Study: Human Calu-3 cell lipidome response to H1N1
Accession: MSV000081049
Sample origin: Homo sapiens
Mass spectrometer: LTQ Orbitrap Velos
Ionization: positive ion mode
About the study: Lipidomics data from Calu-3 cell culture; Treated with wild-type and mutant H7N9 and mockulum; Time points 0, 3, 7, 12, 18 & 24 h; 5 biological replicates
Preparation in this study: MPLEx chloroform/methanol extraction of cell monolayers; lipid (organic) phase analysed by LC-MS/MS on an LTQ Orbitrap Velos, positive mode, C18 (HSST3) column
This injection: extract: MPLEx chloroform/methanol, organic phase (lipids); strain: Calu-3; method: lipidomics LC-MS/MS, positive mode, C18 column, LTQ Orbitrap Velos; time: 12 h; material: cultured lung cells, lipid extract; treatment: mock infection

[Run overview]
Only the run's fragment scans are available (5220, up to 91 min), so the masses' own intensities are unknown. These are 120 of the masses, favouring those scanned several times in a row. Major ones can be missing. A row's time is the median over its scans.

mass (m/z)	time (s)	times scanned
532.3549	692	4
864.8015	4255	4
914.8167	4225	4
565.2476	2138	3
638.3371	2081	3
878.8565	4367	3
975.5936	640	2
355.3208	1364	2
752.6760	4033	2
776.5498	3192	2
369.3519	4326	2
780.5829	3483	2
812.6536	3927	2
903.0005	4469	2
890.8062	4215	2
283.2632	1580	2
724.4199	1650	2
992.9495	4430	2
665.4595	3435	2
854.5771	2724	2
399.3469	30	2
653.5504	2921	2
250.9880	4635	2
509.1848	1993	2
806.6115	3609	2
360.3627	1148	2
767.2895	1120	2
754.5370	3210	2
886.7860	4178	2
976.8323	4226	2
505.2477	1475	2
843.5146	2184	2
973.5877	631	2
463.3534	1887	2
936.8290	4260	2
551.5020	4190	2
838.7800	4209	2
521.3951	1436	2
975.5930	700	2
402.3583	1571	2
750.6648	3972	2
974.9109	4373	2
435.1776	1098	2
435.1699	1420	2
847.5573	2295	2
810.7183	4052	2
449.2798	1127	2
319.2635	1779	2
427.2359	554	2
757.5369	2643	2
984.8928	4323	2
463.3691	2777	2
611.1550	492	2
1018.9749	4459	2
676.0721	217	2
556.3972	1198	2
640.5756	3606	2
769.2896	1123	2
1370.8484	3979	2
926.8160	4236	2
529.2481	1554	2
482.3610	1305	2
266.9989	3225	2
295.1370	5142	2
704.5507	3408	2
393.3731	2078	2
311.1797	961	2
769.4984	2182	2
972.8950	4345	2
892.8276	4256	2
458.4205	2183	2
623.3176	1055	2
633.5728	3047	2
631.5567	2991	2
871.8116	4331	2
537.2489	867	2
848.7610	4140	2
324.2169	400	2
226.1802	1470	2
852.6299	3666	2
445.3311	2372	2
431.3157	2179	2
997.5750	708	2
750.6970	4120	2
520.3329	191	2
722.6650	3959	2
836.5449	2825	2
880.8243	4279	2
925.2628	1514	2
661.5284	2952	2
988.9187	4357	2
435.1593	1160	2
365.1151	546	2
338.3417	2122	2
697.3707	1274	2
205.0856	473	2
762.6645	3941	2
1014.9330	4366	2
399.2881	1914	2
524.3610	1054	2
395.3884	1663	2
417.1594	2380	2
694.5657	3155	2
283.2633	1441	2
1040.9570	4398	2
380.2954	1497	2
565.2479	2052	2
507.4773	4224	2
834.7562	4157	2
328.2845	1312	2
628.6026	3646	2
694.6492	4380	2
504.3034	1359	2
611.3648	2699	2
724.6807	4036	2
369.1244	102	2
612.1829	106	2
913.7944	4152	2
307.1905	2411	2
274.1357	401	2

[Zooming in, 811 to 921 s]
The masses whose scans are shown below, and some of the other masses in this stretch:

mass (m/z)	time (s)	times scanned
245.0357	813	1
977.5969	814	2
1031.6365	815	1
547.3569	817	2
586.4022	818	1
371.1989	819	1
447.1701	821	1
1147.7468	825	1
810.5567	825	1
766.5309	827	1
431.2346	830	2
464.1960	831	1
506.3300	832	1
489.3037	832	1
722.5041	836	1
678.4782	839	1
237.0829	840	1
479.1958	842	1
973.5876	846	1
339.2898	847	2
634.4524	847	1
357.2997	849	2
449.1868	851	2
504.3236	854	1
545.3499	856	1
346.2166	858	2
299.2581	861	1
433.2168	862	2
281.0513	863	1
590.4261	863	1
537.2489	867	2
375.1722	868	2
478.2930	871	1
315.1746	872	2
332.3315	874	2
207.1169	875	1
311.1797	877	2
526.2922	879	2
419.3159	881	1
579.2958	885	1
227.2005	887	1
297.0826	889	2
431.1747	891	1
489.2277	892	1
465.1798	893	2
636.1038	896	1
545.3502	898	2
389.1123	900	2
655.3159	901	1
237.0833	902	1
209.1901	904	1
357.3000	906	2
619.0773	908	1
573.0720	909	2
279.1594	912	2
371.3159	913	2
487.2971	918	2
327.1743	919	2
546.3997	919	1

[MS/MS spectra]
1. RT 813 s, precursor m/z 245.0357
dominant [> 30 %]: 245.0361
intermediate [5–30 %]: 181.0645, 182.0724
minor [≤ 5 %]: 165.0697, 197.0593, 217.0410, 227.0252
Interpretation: Best ion formula, uncertain: C14H10ClO2+. Estimated probability 0.66.
Peaks: 181.0645 = C13H9O+; 182.0724 = C13H10O+•; 197.0593 = C13H9O2+; 217.0410 = C13H10ClO+; 227.0252 = C14H8ClO+; 245.0361 = C14H10ClO2+ precursor

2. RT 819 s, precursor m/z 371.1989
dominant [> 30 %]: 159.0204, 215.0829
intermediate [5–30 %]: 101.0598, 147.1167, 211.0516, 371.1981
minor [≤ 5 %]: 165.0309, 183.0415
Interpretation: Reads as metal adduct ion. Estimated probability 0.51.

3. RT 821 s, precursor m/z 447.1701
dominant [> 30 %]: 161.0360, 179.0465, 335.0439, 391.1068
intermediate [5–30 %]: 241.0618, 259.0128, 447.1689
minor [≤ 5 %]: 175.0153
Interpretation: Losses from the precursor: C4H8 to 391.1068. Candidate ion formulas, none certain: C20H33O7P2+ 0.37.

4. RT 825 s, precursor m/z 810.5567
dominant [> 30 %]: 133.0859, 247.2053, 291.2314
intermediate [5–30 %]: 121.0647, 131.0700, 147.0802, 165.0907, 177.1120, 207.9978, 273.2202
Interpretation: Tentatively CCCCCCCCCc1ccc(OCCOCCOCCOCCOCCOCCOCCOCCOCCOCCOCCOCCOCCO)cc1 or a related isomer (C41H76O14, [M+NH4]+). Estimated probability 0.52. Likely class: Phenol ethers.
Structure candidates for C41H76O14 [M+NH4]+, most likely first: CCCCCCCCCc1ccc(OCCOCCOCCOCCOCCOCCOCCOCCOCCOCCOCCOCCOCCO)cc1: 0.38; CCC(C)CCC(CC)c1ccc(OCCOCCOCCOCCOCCOCCOCCOCCOCCOCCOCCOCCOCCO)cc1: 0.06; CCCCCCC(C)(C)c1ccc(OCCOCCOCCOCCOCCOCCOCCOCCOCCOCCOCCOCCOCCO)cc1: 0.05; CCCCCC(C)(CC)c1ccc(OCCOCCOCCOCCOCCOCCOCCOCCOCCOCCOCCOCCOCCO)cc1: 0.04; none of these: 0.47
Peaks: 121.0647 = C8H9O+; 131.0700 = C6H11O3+; 133.0859 = C6H13O3+; 147.0802 = C10H11O+; 165.0907 = C10H13O2+; 177.1120 = C8H17O4+; 247.2053 = C17H27O+; 273.2202 = C19H29O+; 291.2314 = C19H31O2+

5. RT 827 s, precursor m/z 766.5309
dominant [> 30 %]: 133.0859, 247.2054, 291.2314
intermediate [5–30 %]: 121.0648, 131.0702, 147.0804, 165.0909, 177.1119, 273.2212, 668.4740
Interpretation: Tentatively CCCCCCCCCc1ccc(OCCOCCOCCOCCOCCOCCOCCOCCOCCOCCOCCOCCO)cc1 or a related isomer (C39H72O13, [M+NH4]+). Estimated probability 0.53. Likely class: Phenol ethers.
Structure candidates for C39H72O13 [M+NH4]+, most likely first: CCCCCCCCCc1ccc(OCCOCCOCCOCCOCCOCCOCCOCCOCCOCCOCCOCCO)cc1: 0.36; CCC(C)CCC(CC)c1ccc(OCCOCCOCCOCCOCCOCCOCCOCCOCCOCCOCCOCCO)cc1: 0.04; CCCCCCC(C)(C)c1ccc(OCCOCCOCCOCCOCCOCCOCCOCCOCCOCCOCCOCCO)cc1: 0.03; none of these: 0.57
Peaks: 121.0648 = C8H9O+; 131.0702 = C6H11O3+; 133.0859 = C6H13O3+; 147.0804 = C10H11O+; 165.0909 = C10H13O2+; 177.1119 = C8H17O4+; 247.2054 = C17H27O+; 273.2212 = C19H29O+; 291.2314 = C19H31O2+; 668.4740 = C37H66NO9+

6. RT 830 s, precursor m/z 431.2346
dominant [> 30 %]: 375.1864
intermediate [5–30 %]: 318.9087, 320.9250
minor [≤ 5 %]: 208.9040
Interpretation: Candidate ion formulas, none certain: C25H36O4P+ 0.09.

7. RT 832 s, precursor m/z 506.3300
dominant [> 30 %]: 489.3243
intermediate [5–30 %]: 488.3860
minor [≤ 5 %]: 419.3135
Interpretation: Best ion formula, uncertain: C29H47NO4P+. What was isolated is the M+2 isotope of that ion.

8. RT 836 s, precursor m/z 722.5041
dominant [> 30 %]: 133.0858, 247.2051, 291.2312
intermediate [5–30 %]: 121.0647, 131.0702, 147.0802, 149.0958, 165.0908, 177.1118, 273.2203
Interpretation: Tentatively CCCCCCCCCc1ccc(OCCOCCOCCOCCOCCOCCOCCOCCOCCOCCOCCO)cc1 or a related isomer (C37H68O12, [M+NH4]+). Estimated probability 0.53. Likely class: Phenol ethers.
Structure candidates for C37H68O12 [M+NH4]+, most likely first: CCCCCCCCCc1ccc(OCCOCCOCCOCCOCCOCCOCCOCCOCCOCCOCCO)cc1: 0.34; CCCCCCC(C)(C)c1ccc(OCCOCCOCCOCCOCCOCCOCCOCCOCCOCCOCCO)cc1: 0.05; CCC(C)CCC(CC)c1ccc(OCCOCCOCCOCCOCCOCCOCCOCCOCCOCCOCCO)cc1: 0.05; CCCCCC(C)(CC)c1ccc(OCCOCCOCCOCCOCCOCCOCCOCCOCCOCCOCCO)cc1: 0.04; none of these: 0.52
Peaks: 121.0647 = C8H9O+; 131.0702 = C6H11O3+; 133.0858 = C6H13O3+; 147.0802 = C10H11O+; 149.0958 = C10H13O+; 165.0908 = C10H13O2+; 177.1118 = C8H17O4+; 247.2051 = C17H27O+; 273.2203 = C19H29O+; 291.2312 = C19H31O2+

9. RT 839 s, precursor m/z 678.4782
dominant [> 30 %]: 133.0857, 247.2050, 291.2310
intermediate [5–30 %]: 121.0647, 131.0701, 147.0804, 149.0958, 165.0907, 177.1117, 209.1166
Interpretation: Tentatively CCCCCCCCCc1ccc(OCCOCCOCCOCCOCCOCCOCCOCCOCCOCCO)cc1 or a related isomer (C35H64O11, [M+NH4]+). Estimated probability 0.53. Likely class: Phenol ethers.
Structure candidates for C35H64O11 [M+NH4]+, most likely first: CCCCCCCCCc1ccc(OCCOCCOCCOCCOCCOCCOCCOCCOCCOCCO)cc1: 0.27; CC(C)CC(C)CC(C)c1ccc(OCCOCCOCCOCCOCCOCCOCCOCCOCCOCCO)cc1: 0.06; CCC(C)CCC(CC)c1ccc(OCCOCCOCCOCCOCCOCCOCCOCCOCCOCCO)cc1: 0.06; CCCCCCC(C)(C)c1ccc(OCCOCCOCCOCCOCCOCCOCCOCCOCCOCCO)cc1: 0.04; CC(C)CCCCCCc1ccc(OCCOCCOCCOCCOCCOCCOCCOCCOCCOCCO)cc1: 0.03; none of these: 0.54
Peaks: 121.0647 = C8H9O+; 131.0701 = C6H11O3+; 133.0857 = C6H13O3+; 147.0804 = C10H11O+; 149.0958 = C10H13O+; 165.0907 = C10H13O2+; 177.1117 = C8H17O4+; 209.1166 = C12H17O3+; 247.2050 = C17H27O+; 291.2310 = C19H31O2+

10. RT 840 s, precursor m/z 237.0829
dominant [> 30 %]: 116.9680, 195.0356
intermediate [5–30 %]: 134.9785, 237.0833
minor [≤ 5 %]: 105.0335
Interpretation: Reads as inorganic or metal-containing ion. Estimated probability 0.93.

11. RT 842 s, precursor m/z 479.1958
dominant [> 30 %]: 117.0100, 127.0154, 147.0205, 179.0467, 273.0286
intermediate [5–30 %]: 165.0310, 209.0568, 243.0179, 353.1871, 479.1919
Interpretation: Ion C21H37O8P2+, likely [M+H]+ of C21H36O8P2; structure open. Estimated probability 0.81.
Structure candidates for C21H36O8P2 [M+H]+, most likely first: COP(=O)(OC)OCC1(CO)COP(Oc2ccc(C(C)(C)C)cc2C(C)(C)C)OC1 (in silico): 0.13; none of these: 0.87
Peaks: 127.0154 = C2H8O4P+; 147.0205 = C5H8O3P+; 165.0310 = C5H10O4P+; 179.0467 = C6H12O4P+; 209.0568 = C7H14O5P+; 243.0179 = C6H13O6P2+; 273.0286 = C7H15O7P2+; 353.1871 = C19H30O4P+; 479.1919 = C21H37O8P2+ precursor

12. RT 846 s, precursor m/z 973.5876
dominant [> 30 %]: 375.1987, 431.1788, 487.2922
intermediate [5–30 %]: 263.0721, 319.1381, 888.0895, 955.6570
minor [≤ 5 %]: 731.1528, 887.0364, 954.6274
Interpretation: Best ion formula, uncertain: C58H87O8P2+. This scan alone may not settle the call. Estimated probability 0.80.
Peaks: 487.2922 = C22H49O7P2+

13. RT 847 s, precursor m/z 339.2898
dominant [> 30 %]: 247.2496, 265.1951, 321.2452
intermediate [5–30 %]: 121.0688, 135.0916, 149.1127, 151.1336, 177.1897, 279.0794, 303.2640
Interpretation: Composition C21H39O3+; not identified further. This scan alone may not settle the call. Some main peaks are unassigned, so the spectrum may be mixed.

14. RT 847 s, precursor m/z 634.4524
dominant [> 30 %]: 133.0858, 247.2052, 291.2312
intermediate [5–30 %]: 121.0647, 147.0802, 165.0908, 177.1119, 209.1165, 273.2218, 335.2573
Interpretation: [M+NH4]+ of C33H60O10: Nonoxynol-9, CCCCCCCCCc1ccc(OCCOCCOCCOCCOCCOCCOCCOCCOCCO)cc1, or an isomer much like it. Estimated probability 1.00.
Structure candidates for C33H60O10 [M+NH4]+, most likely first: Nonoxynol-9, CCCCCCCCCc1ccc(OCCOCCOCCOCCOCCOCCOCCOCCOCCO)cc1: 0.34; CCC(C)CC(C)(CC)c1ccc(OCCOCCOCCOCCOCCOCCOCCOCCOCCO)cc1: 0.06; CCC(C)CCC(CC)c1ccc(OCCOCCOCCOCCOCCOCCOCCOCCOCCO)cc1: 0.05; CCCCCCC(C)(C)c1ccc(OCCOCCOCCOCCOCCOCCOCCOCCOCCO)cc1: 0.04; none of these: 0.51
Peaks: 121.0647 = C8H9O+; 133.0858 = C6H13O3+; 147.0802 = C10H11O+; 165.0908 = C10H13O2+; 177.1119 = C8H17O4+; 209.1165 = C12H17O3+; 247.2052 = C17H27O+; 273.2218 = C19H29O+; 291.2312 = C19H31O2+; 335.2573 = C21H35O3+

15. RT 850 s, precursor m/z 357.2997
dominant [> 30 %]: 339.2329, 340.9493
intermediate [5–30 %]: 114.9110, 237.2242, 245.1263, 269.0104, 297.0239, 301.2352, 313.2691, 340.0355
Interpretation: Composition C21H41O4+; not identified further. This scan alone may not settle the call. Some main peaks are unassigned, so the spectrum may be mixed.

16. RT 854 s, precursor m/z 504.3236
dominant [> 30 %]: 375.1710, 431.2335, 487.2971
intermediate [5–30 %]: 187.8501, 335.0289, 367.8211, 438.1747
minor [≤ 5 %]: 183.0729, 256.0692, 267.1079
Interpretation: Best ion formula, uncertain: C29H47NO4P+. Estimated probability 0.59.
Structure candidates for C29H43O4P [M+NH4]+, most likely first: CC(C)(C)c1cc2c(c(C(C)(C)C)c1)OP(=O)(O)Oc1c(cc(C(C)(C)C)cc1C(C)(C)C)C2: 0.37; none of these: 0.63
Peaks: 375.1710 = C21H28O4P+; 431.2335 = C25H36O4P+; 487.2971 = C29H44O4P+

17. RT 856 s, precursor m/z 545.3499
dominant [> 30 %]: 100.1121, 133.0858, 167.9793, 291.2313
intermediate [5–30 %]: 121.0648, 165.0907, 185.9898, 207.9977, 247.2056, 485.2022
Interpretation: By mass alone: 133.0858 C6H13O3+, 121.0648 C8H9O+, 100.1121 C6H14N+. Often a marker: 133.0858 (polyethylene glycol unit); isomers are possible.

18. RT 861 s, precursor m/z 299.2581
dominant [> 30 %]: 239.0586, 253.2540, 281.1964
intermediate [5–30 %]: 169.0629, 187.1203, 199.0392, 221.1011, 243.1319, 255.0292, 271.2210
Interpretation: Best ion formula, uncertain: C18H35O3+. Some main peaks are unassigned, so the spectrum may be mixed.

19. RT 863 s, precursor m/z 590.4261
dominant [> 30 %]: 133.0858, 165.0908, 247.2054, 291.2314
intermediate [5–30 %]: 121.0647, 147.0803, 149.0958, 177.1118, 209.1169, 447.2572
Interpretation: Tentatively CCCCCCCCCc1ccc(OCCOCCOCCOCCOCCOCCOCCOCCO)cc1 or a related isomer (C31H56O9, [M+NH4]+). Estimated probability 0.52.
Structure candidates for C31H56O9 [M+NH4]+, most likely first: CCCCCCCCCc1ccc(OCCOCCOCCOCCOCCOCCOCCOCCO)cc1: 0.32; CCCCCCC(C)(C)c1ccc(OCCOCCOCCOCCOCCOCCOCCOCCO)cc1: 0.06; CCC(C)CCC(CC)c1ccc(OCCOCCOCCOCCOCCOCCOCCOCCO)cc1: 0.04; CCCCC(CCCC)c1ccc(OCCOCCOCCOCCOCCOCCOCCOCCO)cc1: 0.04; CCCCCC(C)(CC)c1ccc(OCCOCCOCCOCCOCCOCCOCCOCCO)cc1: 0.03; none of these: 0.51
Peaks: 121.0647 = C8H9O+; 147.0803 = C10H11O+; 149.0958 = C10H13O+; 165.0908 = C10H13O2+; 209.1169 = C12H17O3+; 247.2054 = C17H27O+; 291.2314 = C19H31O2+; 447.2572 = C22H39O9+

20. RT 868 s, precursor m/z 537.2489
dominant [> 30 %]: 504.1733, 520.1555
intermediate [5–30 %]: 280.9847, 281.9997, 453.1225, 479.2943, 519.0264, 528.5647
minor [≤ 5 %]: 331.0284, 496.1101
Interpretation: Reads as siloxane background ion. This scan alone may not settle the call. Estimated probability 0.93.

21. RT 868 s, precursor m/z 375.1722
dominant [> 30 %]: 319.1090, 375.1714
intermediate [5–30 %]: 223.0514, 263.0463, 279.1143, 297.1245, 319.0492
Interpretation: Losses from the precursor: C4H8 to 319.1090. Candidate ion formulas, none certain: C21H28O4P+ 0.65; C22H28ClO3+ 0.12; C26H24NaO+ 0.11. Top candidate: [M+H]+ of C21H27O4P. Under C21H28O4P+: peaks explained: 319.1090 C17H20O4P+, 297.1245 C15H22O4P+, 279.1143 C15H20O3P+, 263.0463 C13H12O4P+, 223.0514 C11H12O3P+.

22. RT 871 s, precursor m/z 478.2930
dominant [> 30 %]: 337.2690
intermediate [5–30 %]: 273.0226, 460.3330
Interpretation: Best ion formula, uncertain: C23H45NO7P+.

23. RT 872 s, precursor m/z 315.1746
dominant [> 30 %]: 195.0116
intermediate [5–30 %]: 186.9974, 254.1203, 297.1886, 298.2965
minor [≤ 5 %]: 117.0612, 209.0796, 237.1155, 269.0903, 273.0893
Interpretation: Best ion formula, uncertain: C23H23O+. Another ion of the same compound would help confirm this. Some main peaks are unassigned, so the spectrum may be mixed.

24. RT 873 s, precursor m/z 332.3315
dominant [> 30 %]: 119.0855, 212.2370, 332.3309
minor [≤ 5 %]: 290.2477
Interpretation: Composition C23H42N+; not identified further. Estimated probability 1.00. Likely class: Benzene and substituted derivatives.
Peaks: 119.0855 = C9H11+; 212.2370 = C14H30N+; 332.3309 = C23H42N+ precursor

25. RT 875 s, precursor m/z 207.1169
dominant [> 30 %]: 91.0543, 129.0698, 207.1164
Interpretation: Composition C16H15+; not identified further. Estimated probability 0.99.
Peaks: 91.0543 = C7H7+; 129.0698 = C10H9+; 207.1164 = C16H15+ precursor

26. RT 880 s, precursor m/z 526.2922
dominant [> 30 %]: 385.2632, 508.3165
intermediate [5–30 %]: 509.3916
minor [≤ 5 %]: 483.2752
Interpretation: Composition C27H45NO7P+; not identified further. This scan alone may not settle the call. Some main peaks are unassigned, so the spectrum may be mixed.

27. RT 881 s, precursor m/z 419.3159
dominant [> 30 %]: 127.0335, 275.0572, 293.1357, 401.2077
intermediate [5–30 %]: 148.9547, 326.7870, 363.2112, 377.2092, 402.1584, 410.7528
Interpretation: Composition C26H43O4+; not identified further. This scan alone may not settle the call. Some main peaks are unassigned, so the spectrum may be mixed.

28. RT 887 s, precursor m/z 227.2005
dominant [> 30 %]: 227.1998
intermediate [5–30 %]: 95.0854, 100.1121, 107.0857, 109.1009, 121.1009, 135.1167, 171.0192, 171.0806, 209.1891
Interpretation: Composition C14H27O2+; not identified further.

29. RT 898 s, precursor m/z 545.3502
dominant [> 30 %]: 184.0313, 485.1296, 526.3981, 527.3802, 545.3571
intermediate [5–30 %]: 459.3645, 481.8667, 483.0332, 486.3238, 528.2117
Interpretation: Best ion formula, uncertain: C31H50N2O4P+. Another ion of the same compound would help confirm this. Some main peaks are unassigned, so the spectrum may be mixed.

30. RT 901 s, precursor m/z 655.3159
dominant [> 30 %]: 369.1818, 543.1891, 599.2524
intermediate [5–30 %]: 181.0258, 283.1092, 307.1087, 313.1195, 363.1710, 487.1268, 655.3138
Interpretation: Losses from the precursor: C4H8 to 599.2524. Candidate ion formulas, none certain: C40H44N2NaO5+ 0.35.

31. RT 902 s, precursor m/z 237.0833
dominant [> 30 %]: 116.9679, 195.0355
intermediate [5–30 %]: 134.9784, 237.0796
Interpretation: Reads as inorganic or metal-containing ion. Estimated probability 0.93.

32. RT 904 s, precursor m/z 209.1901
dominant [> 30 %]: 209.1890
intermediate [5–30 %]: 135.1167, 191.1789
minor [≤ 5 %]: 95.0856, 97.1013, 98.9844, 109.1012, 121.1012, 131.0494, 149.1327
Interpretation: Composition C14H25O+; not identified further. Estimated probability 1.00.
Peaks: 95.0856 = C7H11+; 97.1013 = C7H13+; 109.1012 = C8H13+; 121.1012 = C9H13+; 135.1167 = C10H15+; 149.1327 = C11H17+; 191.1789 = C14H23+; 209.1890 = C14H25O+ precursor

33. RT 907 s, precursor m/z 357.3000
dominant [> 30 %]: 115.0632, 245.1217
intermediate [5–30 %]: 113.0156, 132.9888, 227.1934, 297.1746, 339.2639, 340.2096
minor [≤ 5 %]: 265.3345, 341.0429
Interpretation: Composition C21H41O4+; not identified further. This scan alone may not settle the call. Some main peaks are unassigned, so the spectrum may be mixed.

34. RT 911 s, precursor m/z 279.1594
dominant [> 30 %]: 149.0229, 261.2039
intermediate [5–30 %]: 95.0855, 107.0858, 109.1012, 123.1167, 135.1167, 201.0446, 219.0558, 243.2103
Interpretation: Composition C16H23O4+; not identified further. Estimated probability 0.93.
Structure candidates for C16H22O4 [M+H]+, most likely first: Octyl hydrogen phthalate, CCCCCCCCOC(=O)c1ccccc1C(=O)O: 0.07; Diisobutyl phthalate, CC(C)COC(=O)c1ccccc1C(=O)OCC(C)C: 0.03; none of these: 0.90
Peaks: 95.0855 = C7H11+; 107.0858 = C8H11+; 109.1012 = C8H13+; 123.1167 = C9H15+; 135.1167 = C10H15+; 149.0229 = C8H5O3+

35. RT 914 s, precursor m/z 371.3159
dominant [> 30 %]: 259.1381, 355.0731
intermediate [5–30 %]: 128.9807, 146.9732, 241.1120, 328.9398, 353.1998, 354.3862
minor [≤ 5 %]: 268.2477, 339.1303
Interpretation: Composition C22H43O4+; not identified further. This scan alone may not settle the call. Some main peaks are unassigned, so the spectrum may be mixed.

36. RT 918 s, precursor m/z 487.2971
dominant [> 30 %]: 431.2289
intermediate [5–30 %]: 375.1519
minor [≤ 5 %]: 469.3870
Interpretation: Ion C29H44O4P+, likely [M+H]+ of C29H43O4P; structure open. Some main peaks are unassigned, so the spectrum may be mixed.

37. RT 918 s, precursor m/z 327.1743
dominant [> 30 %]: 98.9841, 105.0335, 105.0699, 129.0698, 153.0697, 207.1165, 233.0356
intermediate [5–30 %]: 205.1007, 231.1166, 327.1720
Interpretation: Ion C24H23O+, likely [M+H]+ of C24H22O; structure open. Estimated probability 0.77.
Peaks: 105.0335 = C7H5O+; 105.0699 = C8H9+; 129.0698 = C10H9+; 153.0697 = C12H9+; 205.1007 = C16H13+; 207.1165 = C16H15+; 231.1166 = C18H15+; 327.1720 = C24H23O+ precursor

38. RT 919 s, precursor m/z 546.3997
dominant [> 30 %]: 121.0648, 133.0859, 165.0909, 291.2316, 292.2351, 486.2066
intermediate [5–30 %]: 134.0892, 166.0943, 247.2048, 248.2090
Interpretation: Ion C29H56NO8+, likely [M+NH4]+ of C29H52O8; structure open. Estimated probability 0.93.
Structure candidates for C29H52O8 [M+NH4]+, most likely first: CCCCCCCCCc1ccc(OCCOCCOCCOCCOCCOCCOCCO)cc1: 0.35; CCCCCCC(C)(C)c1ccc(OCCOCCOCCOCCOCCOCCOCCO)cc1: 0.15; none of these: 0.50
Peaks: 121.0648 = C8H9O+; 165.0909 = C10H13O2+; 247.2048 = C17H27O+; 291.2316 = C19H31O2+

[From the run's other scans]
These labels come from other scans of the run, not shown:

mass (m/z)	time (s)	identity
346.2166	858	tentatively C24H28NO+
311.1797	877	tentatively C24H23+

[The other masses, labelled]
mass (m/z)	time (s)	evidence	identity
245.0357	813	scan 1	tentatively C14H10ClO2+
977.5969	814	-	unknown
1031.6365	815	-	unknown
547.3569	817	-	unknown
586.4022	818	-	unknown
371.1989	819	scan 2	probably a metal adduct ion
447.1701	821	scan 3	unknown
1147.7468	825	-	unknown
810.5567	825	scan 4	tentatively CCCCCCCCCc1ccc(OCCOCCOCCOCCOCCOCCOCCOCCOCCOCCOCCOCCOCCO)cc1 or an isomer, C41H76O14 [M+NH4]+, usually a lab contaminant
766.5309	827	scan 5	tentatively CCCCCCCCCc1ccc(OCCOCCOCCOCCOCCOCCOCCOCCOCCOCCOCCOCCO)cc1 or an isomer, C39H72O13 [M+NH4]+, usually a lab contaminant
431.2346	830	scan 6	unknown
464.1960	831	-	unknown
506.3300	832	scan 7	perhaps an isotope peak of C29H47NO4P+
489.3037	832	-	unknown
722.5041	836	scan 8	tentatively CCCCCCCCCc1ccc(OCCOCCOCCOCCOCCOCCOCCOCCOCCOCCOCCO)cc1 or an isomer, C37H68O12 [M+NH4]+, usually a lab contaminant
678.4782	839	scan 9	tentatively CCCCCCCCCc1ccc(OCCOCCOCCOCCOCCOCCOCCOCCOCCOCCO)cc1 or an isomer, C35H64O11 [M+NH4]+, usually a lab contaminant
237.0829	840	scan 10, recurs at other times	probably an inorganic or metal-containing ion (perhaps background, or a peak's tail)
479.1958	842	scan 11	probably C21H36O8P2 [M+H]+
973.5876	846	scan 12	tentatively C58H87O8P2+
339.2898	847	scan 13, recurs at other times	probably C21H39O3+ (the spectrum may be mixed) (perhaps background, or a peak's tail)
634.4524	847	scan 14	Nonoxynol-9 or an isomer, C33H60O10 [M+NH4]+, usually a lab contaminant
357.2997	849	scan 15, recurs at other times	probably C21H41O4+ (the spectrum may be mixed) (perhaps background, or a peak's tail)
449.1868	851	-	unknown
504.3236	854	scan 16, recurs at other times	tentatively C29H47NO4P+ (perhaps background, or a peak's tail)
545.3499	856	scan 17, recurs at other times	unknown (perhaps background, or a peak's tail)
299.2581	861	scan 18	tentatively C18H35O3+ (the spectrum may be mixed)
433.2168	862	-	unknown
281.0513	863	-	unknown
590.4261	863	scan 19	tentatively CCCCCCCCCc1ccc(OCCOCCOCCOCCOCCOCCOCCOCCO)cc1 or an isomer, C31H56O9 [M+NH4]+, usually a lab contaminant
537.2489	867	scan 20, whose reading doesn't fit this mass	unknown
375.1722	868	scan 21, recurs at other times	unknown (perhaps background, or a peak's tail)
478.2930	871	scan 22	tentatively C23H45NO7P+
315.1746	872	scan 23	tentatively C23H23O+ (the spectrum may be mixed)
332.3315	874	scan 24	C23H42N+
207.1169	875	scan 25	C16H15+
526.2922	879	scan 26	probably C27H45NO7P+ (the spectrum may be mixed)
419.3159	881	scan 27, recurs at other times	probably C26H43O4+ (the spectrum may be mixed) (perhaps background, or a peak's tail)
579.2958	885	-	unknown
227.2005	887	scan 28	probably C14H27O2+
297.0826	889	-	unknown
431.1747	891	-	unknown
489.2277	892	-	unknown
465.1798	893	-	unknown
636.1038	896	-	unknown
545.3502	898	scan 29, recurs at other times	tentatively C31H50N2O4P+ (the spectrum may be mixed) (perhaps background, or a peak's tail)
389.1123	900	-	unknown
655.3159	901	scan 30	unknown
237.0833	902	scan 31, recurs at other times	probably an inorganic or metal-containing ion (perhaps background, or a peak's tail)
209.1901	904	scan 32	C14H25O+
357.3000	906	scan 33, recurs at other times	probably C21H41O4+ (the spectrum may be mixed) (perhaps background, or a peak's tail)
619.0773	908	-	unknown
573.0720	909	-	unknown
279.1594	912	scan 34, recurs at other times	C16H23O4+ (perhaps background, or a peak's tail)
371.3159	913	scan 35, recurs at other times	probably C22H43O4+ (the spectrum may be mixed) (perhaps background, or a peak's tail)
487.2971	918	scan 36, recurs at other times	probably C29H43O4P [M+H]+ (the spectrum may be mixed) (perhaps background, or a peak's tail)
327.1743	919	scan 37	probably C24H22O [M+H]+
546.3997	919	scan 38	probably C29H52O8 [M+NH4]+